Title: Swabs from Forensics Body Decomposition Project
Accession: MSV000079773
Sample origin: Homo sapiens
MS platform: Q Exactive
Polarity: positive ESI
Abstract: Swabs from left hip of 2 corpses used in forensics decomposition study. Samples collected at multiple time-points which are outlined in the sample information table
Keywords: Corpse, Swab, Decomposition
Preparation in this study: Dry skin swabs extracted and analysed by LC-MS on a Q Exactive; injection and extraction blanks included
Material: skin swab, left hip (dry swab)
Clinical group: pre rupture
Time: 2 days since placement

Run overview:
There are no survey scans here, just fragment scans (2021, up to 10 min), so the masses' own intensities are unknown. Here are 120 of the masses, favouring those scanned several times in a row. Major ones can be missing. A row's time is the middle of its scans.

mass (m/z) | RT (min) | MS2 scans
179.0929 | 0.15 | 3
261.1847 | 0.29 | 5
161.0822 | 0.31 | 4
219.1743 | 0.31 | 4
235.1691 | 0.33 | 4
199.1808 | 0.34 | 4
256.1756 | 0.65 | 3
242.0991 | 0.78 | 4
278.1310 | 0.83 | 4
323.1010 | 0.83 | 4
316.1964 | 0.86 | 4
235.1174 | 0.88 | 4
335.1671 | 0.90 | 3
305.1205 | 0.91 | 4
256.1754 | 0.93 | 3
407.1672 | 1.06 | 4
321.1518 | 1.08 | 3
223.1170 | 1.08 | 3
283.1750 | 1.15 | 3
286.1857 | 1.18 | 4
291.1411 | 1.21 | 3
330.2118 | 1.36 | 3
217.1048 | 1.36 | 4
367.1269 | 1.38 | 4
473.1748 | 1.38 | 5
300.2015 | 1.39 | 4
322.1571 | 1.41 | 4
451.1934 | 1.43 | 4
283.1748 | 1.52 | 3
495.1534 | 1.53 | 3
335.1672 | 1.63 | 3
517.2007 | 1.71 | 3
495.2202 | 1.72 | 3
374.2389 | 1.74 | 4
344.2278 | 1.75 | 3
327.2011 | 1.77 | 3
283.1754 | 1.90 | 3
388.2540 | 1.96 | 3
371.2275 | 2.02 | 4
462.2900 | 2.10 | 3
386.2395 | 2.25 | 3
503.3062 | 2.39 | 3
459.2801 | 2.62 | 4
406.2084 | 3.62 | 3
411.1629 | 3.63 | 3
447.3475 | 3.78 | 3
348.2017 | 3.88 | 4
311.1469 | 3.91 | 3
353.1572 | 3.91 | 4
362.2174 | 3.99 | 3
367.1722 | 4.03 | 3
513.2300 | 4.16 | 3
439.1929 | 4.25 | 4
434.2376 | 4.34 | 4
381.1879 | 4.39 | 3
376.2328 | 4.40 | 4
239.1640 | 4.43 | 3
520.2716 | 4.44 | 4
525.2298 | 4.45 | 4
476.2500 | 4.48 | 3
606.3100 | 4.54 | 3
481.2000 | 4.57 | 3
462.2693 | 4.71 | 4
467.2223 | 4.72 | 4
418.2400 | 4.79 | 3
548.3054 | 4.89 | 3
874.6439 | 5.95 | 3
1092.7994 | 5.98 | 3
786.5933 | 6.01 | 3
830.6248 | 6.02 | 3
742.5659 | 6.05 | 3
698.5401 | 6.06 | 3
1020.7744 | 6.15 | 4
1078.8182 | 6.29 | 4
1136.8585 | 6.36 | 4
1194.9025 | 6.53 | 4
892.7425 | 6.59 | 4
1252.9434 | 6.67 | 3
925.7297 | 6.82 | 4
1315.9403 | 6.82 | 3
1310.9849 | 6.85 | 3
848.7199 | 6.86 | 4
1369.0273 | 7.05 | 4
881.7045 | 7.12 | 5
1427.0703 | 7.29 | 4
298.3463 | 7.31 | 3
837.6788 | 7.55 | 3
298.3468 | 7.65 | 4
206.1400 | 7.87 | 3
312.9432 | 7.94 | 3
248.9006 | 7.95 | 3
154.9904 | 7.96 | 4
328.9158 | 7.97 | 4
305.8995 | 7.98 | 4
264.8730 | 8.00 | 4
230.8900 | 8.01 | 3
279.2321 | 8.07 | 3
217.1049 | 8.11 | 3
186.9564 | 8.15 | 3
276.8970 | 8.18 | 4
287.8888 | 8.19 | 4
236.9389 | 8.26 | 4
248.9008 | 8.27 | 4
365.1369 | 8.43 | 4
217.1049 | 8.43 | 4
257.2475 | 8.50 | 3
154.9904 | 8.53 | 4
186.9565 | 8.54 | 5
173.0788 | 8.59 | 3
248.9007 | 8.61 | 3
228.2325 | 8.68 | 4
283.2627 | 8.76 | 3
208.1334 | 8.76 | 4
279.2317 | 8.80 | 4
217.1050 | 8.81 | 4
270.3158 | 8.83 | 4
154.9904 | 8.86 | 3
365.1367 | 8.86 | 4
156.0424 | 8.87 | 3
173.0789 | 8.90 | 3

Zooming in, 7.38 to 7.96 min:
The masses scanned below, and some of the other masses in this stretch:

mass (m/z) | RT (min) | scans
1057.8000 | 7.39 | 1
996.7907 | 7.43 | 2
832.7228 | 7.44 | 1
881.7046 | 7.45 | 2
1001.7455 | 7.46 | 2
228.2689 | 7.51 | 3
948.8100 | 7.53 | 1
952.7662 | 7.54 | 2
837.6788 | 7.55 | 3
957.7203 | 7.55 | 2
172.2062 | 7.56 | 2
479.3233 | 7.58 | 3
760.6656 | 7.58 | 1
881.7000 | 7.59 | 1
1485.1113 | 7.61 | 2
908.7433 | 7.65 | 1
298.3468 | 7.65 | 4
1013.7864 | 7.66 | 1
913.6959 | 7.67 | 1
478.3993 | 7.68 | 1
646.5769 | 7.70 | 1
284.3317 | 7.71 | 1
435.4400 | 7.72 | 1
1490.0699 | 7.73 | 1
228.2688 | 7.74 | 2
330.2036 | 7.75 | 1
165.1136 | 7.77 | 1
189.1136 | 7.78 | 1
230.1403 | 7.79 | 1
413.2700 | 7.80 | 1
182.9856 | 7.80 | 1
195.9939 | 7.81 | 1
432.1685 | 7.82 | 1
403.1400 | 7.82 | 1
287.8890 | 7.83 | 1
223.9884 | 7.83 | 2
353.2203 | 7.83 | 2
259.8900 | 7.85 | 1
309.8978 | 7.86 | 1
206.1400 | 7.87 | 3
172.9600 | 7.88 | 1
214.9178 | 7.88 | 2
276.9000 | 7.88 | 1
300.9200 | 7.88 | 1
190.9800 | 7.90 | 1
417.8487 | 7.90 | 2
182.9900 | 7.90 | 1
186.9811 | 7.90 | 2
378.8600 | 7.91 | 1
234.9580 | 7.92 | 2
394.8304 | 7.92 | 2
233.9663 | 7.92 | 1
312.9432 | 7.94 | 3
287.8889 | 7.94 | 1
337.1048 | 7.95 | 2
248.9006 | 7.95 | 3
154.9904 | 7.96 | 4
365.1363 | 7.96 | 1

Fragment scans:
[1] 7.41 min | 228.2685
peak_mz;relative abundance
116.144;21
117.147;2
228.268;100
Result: Ion formula C15H34N+; adduct and structure open. Likely class: Organonitrogen compounds.
Peaks:
- m/z 116.144 C7H18N+
- m/z 228.268 precursor

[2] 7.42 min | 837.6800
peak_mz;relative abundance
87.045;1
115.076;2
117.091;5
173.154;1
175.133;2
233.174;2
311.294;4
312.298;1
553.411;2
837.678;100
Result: By mass alone: 87.045 C4H7O2+.

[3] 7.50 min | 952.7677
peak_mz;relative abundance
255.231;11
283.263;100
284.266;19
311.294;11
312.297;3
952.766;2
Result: Ion C52H106NO13+, likely [M+NH4]+ of C52H102O13; structure open. Likely class: Glycerolipids.
Possible structures for C52H102O13 [M+NH4]+ (probability):
- CCCCCCCCCCCCCCCC(=O)OCCOCCOCCOCCOCCOCCOCCOCCOCCOCCOC(=O)CCCCCCCCCCCCCCC, p=45%
- CCCCCCCCCCCCCCCCCC(=O)OCCOCCOCCOCCOCCOCCOCCOCCOCCOCCOC(=O)CCCCCCCCCCCCC (in silico), p=6%
- other, p=49%
Peaks:
- m/z 255.231 C16H31O2+
- m/z 283.263 C18H35O2+
- m/z 311.294 C20H39O2+
- m/z 952.766 precursor

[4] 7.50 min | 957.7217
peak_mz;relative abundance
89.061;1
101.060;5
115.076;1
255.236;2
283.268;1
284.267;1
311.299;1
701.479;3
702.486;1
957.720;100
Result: Comes out with scan 3, and the two masses fit one molecule, C52H102O13, as [M+NH4]+ there and [M+Na]+ here. So this ion is probably C52H102NaO13+.
Peaks:
- m/z 101.060 C5H9O2+
- m/z 115.076 C6H11O2+
- m/z 701.479 C36H70NaO11+
- m/z 957.720 precursor

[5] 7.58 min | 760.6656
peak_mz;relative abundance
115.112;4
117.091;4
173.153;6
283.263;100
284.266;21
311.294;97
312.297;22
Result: [M+NH4]+ of C44H86O8; probably CCCCCCCCCCCCCCCCCC(=O)OCCOCCOCCOCCOCCOC(=O)CCCCCCCCCCCCCCC or a near isomer. Likely class: Glycerolipids.
Peaks:
- m/z 115.112 C7H15O+
- m/z 117.091 C6H13O2+
- m/z 173.153 C10H21O2+
- m/z 283.263 C18H35O2+
- m/z 311.294 C20H39O2+

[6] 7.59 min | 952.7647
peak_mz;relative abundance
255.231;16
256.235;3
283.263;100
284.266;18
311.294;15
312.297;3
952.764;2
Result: Ion C52H106NO13+, likely [M+NH4]+ of C52H102O13; structure open. Likely class: Glycerolipids.
Possible structures for C52H102O13 [M+NH4]+ (probability):
- CCCCCCCCCCCCCCCC(=O)OCCOCCOCCOCCOCCOCCOCCOCCOCCOCCOC(=O)CCCCCCCCCCCCCCC, p=45%
- CCCCCCCCCCCCCCCCCC(=O)OCCOCCOCCOCCOCCOCCOCCOCCOCCOCCOC(=O)CCCCCCCCCCCCC (in silico), p=6%
- other, p=49%
Peaks:
- m/z 255.231 C16H31O2+
- m/z 283.263 C18H35O2+
- m/z 311.294 C20H39O2+
- m/z 952.764 precursor

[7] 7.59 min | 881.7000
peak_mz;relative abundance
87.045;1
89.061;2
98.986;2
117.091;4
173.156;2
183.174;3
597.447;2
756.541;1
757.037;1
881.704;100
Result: By mass alone: 89.061 C4H9O2+, 87.045 C4H7O2+.

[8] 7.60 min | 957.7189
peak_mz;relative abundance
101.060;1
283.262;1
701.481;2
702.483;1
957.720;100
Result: Comes out with scan 3, and the two masses fit one molecule, C52H102O13, as [M+NH4]+ there and [M+Na]+ here. So this ion is probably C52H102NaO13+.
Peaks:
- m/z 101.060 C5H9O2+
- m/z 283.262 C18H35O2+
- m/z 701.481 C36H70NaO11+
- m/z 957.720 precursor

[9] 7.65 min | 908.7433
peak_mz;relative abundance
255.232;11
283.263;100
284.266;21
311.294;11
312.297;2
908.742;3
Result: Ion C50H102NO12+, likely [M+NH4]+ of C50H98O12; structure open.
Possible structures for C50H98O12 [M+NH4]+ (probability):
- CCCCCCCCCCCCCCCC(=O)OCCOCCOCCOCCOCCOCCOCCOCCOCCOC(=O)CCCCCCCCCCCCCCC, p=38%
- other, p=62%
Peaks:
- m/z 255.232 C16H31O2+
- m/z 283.263 C18H35O2+
- m/z 311.294 C20H39O2+
- m/z 908.742 precursor

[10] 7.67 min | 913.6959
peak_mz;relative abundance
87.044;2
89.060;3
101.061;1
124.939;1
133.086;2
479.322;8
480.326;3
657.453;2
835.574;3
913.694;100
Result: Comes out with scan 9, and the two masses fit one molecule, C50H98O12, as [M+NH4]+ there and [M+Na]+ here. That would make the ion C50H98NaO12+.
Peaks:
- m/z 87.044 C4H7O2+
- m/z 479.322 C24H47O9+
- m/z 657.453 C34H66NaO10+
- m/z 913.694 precursor

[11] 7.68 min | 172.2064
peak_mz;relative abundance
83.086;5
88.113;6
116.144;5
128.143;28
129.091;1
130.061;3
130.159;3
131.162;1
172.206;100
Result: Ion C11H26N+, likely [M+H]+ of C11H25N; structure open. Likely class: Organonitrogen compounds.
Peaks:
- m/z 83.086 C6H11+
- m/z 88.113 C5H14N+
- m/z 116.144 C7H18N+
- m/z 128.143 C8H18N+
- m/z 130.159 C8H20N+
- m/z 172.206 precursor

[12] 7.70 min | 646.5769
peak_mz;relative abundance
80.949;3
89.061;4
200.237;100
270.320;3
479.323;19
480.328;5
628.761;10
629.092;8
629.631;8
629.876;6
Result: Formula candidates: C41H76NO4+, score 0.19.

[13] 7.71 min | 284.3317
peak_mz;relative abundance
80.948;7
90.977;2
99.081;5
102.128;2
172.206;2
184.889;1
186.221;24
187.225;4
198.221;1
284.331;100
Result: Ion formula probably C19H42N+.
Peaks:
- m/z 102.128 C6H16N+
- m/z 172.206 C11H26N+
- m/z 186.221 C12H28N+
- m/z 198.221 C13H28N+
- m/z 284.331 precursor

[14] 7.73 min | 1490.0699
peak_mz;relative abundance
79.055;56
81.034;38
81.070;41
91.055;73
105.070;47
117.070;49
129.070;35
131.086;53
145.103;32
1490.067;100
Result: By mass alone: 131.086 C10H11+, 129.070 C10H9+, 117.070 C9H9+, 105.070 C8H9+, 91.055 C7H7+, 81.070 C6H9+, 79.055 C6H7+.

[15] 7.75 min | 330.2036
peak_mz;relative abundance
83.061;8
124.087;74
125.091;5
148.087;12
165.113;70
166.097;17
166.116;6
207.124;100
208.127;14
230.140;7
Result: By mass alone: 166.097 C8H12N3O+, 83.061 C4H7N2+.

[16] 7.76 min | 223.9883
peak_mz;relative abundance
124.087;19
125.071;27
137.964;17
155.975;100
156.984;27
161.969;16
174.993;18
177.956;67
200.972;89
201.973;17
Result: Likely inorganic or metal-containing ion.

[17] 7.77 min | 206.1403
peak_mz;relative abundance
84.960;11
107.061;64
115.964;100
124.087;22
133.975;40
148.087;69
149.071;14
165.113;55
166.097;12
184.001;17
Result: Ion formula probably C10H16N5+. This scan alone may not settle the call.
Peaks:
- m/z 107.061 C6H7N2+
- m/z 124.087 C6H10N3+
- m/z 148.087 C8H10N3+
- m/z 149.071 C6H7N5+•
- m/z 165.113 C8H13N4+

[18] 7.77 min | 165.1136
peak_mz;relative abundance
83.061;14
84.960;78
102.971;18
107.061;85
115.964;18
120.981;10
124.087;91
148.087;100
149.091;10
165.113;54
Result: Ion formula probably C8H13N4+.
Peaks:
- m/z 83.061 C4H7N2+
- m/z 107.061 C6H7N2+
- m/z 124.087 C6H10N3+
- m/z 148.087 C8H10N3+
- m/z 165.113 precursor

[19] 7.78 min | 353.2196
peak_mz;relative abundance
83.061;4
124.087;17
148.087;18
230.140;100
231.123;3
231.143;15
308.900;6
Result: Likely magnesium adduct ion: MgC13H35N3O4S+.

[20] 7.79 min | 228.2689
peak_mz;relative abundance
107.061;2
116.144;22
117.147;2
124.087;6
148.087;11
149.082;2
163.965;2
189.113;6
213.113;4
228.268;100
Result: Ion formula C15H34N+; adduct and structure open.

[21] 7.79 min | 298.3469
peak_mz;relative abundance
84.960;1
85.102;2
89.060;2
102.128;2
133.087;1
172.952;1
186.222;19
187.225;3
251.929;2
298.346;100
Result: Ion formula probably C20H44N+. Likely class: Organonitrogen compounds.
Peaks:
- m/z 85.102 C6H13+
- m/z 102.128 C6H16N+
- m/z 186.222 C12H28N+
- m/z 298.346 precursor

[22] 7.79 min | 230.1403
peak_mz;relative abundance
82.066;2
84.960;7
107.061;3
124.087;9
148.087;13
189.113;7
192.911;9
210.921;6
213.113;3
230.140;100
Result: Ion formula probably C12H16N5+.
Peaks:
- m/z 82.066 C5H8N+
- m/z 107.061 C6H7N2+
- m/z 124.087 C6H10N3+
- m/z 148.087 C8H10N3+
- m/z 189.113 C10H13N4+
- m/z 213.113 C12H13N4+
- m/z 230.140 precursor

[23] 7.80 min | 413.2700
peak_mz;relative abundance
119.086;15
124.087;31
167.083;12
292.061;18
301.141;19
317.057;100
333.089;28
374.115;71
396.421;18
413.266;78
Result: By mass alone: 119.086 C9H11+.

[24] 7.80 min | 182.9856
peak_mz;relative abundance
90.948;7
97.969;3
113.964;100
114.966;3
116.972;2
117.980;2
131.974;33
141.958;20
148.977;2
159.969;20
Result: Likely inorganic or metal-containing ion.

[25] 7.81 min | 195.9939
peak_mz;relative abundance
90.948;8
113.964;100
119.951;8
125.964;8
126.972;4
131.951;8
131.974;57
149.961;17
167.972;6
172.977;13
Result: Likely inorganic or metal-containing ion.

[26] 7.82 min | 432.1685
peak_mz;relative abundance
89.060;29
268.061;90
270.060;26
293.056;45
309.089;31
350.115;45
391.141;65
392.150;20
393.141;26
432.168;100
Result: By mass alone: 89.060 C4H9O2+.

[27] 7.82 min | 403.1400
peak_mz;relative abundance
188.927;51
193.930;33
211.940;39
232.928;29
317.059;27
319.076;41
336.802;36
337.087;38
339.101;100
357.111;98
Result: Not annotated.

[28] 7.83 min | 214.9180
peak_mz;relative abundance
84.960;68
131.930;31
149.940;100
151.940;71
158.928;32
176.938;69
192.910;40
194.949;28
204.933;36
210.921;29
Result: Likely inorganic or metal-containing ion.

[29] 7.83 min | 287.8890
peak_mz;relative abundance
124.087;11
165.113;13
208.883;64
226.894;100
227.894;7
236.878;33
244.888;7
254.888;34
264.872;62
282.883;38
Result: Likely inorganic or metal-containing ion.

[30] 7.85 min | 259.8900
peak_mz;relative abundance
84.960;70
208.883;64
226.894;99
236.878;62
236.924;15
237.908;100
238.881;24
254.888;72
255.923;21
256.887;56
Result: Likely inorganic or metal-containing ion.

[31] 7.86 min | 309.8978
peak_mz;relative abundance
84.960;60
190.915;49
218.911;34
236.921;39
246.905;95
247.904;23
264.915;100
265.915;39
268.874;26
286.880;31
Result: Likely inorganic or metal-containing ion.

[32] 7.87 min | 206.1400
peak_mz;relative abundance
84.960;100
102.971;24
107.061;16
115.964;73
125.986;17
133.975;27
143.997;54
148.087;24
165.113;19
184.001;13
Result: Ion formula probably C10H16N5+. This scan alone may not settle the call. Some main peaks are unassigned, so the spectrum may be mixed.

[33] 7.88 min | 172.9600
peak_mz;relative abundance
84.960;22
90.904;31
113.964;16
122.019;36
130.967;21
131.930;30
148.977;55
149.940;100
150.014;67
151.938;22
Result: Likely inorganic or metal-containing ion.

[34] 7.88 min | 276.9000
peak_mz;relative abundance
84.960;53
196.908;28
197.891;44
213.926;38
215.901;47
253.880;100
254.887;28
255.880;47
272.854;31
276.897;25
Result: Likely inorganic or metal-containing ion.

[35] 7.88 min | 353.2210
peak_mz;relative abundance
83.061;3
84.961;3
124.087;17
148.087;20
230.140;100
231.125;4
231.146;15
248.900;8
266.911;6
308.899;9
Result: Likely magnesium adduct ion: MgC13H35N3O4S+.

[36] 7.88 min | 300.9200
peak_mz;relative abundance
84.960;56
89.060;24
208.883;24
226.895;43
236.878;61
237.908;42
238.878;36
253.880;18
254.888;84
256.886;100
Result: Likely inorganic or metal-containing ion.

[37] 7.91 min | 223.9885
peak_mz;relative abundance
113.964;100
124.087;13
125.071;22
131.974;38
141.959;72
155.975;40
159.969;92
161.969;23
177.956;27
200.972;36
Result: Likely inorganic or metal-containing ion.

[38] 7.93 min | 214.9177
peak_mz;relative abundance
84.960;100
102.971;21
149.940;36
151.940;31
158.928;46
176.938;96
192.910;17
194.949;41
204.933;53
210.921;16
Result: Likely inorganic or metal-containing ion.

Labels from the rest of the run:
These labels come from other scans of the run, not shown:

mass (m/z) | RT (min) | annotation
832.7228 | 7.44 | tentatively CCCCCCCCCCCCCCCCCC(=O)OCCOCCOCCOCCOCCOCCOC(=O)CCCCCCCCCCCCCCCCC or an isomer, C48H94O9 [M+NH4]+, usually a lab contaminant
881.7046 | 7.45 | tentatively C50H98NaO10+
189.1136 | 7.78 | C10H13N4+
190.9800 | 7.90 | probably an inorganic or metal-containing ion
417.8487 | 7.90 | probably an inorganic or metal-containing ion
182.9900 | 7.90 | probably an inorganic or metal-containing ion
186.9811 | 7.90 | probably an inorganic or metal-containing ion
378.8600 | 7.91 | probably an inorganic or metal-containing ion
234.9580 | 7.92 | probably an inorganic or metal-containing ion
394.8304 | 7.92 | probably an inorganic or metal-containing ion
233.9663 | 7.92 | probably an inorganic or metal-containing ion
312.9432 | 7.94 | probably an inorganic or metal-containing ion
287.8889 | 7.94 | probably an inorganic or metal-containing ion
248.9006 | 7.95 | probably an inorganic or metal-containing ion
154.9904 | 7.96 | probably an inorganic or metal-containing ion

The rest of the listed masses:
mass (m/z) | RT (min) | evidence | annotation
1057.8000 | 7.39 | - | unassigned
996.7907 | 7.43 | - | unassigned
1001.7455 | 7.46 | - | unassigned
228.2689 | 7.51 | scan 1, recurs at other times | C15H34N+ (perhaps background, or a peak's tail)
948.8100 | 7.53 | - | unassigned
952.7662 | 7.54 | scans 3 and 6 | probably C52H102O13 [M+NH4]+
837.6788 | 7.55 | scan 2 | unassigned
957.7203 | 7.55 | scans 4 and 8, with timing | probably [M+Na]+ of the molecule that gives 952.7662 (C52H102O13)
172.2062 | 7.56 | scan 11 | probably C11H25N [M+H]+
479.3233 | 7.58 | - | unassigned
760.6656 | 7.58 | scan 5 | likely CCCCCCCCCCCCCCCCCC(=O)OCCOCCOCCOCCOCCOC(=O)CCCCCCCCCCCCCCC or an isomer, C44H86O8 [M+NH4]+, usually a lab contaminant
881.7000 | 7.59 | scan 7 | unassigned
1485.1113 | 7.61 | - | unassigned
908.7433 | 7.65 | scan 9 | probably C50H98O12 [M+NH4]+
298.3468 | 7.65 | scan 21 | tentatively C20H44N+
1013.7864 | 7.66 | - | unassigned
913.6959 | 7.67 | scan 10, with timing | probably [M+Na]+ of the molecule that gives 908.7433 (C50H98O12)
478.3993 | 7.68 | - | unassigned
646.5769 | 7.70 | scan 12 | unassigned
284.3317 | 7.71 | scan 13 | tentatively C19H42N+
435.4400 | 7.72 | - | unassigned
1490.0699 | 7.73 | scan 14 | unassigned
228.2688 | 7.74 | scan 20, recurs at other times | probably C15H34N+ (perhaps background, or a peak's tail)
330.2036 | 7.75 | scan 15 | unassigned
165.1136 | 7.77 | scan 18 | tentatively C8H13N4+
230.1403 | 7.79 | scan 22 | tentatively C12H16N5+
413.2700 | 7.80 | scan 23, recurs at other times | unassigned (perhaps background, or a peak's tail)
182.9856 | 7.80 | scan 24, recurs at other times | probably an inorganic or metal-containing ion (perhaps background, or a peak's tail)
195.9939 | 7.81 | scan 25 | probably an inorganic or metal-containing ion
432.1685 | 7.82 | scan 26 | unassigned
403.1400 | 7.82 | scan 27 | unassigned
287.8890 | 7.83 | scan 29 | probably an inorganic or metal-containing ion
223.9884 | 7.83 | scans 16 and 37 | probably an inorganic or metal-containing ion
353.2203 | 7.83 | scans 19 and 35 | probably a magnesium adduct ion
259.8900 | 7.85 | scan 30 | probably an inorganic or metal-containing ion
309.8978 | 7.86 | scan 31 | probably an inorganic or metal-containing ion
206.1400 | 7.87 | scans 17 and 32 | tentatively C10H16N5+
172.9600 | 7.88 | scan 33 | probably an inorganic or metal-containing ion
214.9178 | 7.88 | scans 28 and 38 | probably an inorganic or metal-containing ion
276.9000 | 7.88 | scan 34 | probably an inorganic or metal-containing ion
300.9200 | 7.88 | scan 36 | probably an inorganic or metal-containing ion
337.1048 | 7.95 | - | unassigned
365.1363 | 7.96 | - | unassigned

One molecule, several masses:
- At 7.54 min, 2 masses probably come from one molecule, C52H102O13: 952.7662 [M+NH4]+ and 957.7203 [M+Na]+.
- At 7.65 min, 2 masses probably come from one molecule, C50H98O12: 908.7433 [M+NH4]+ and 913.6959 [M+Na]+.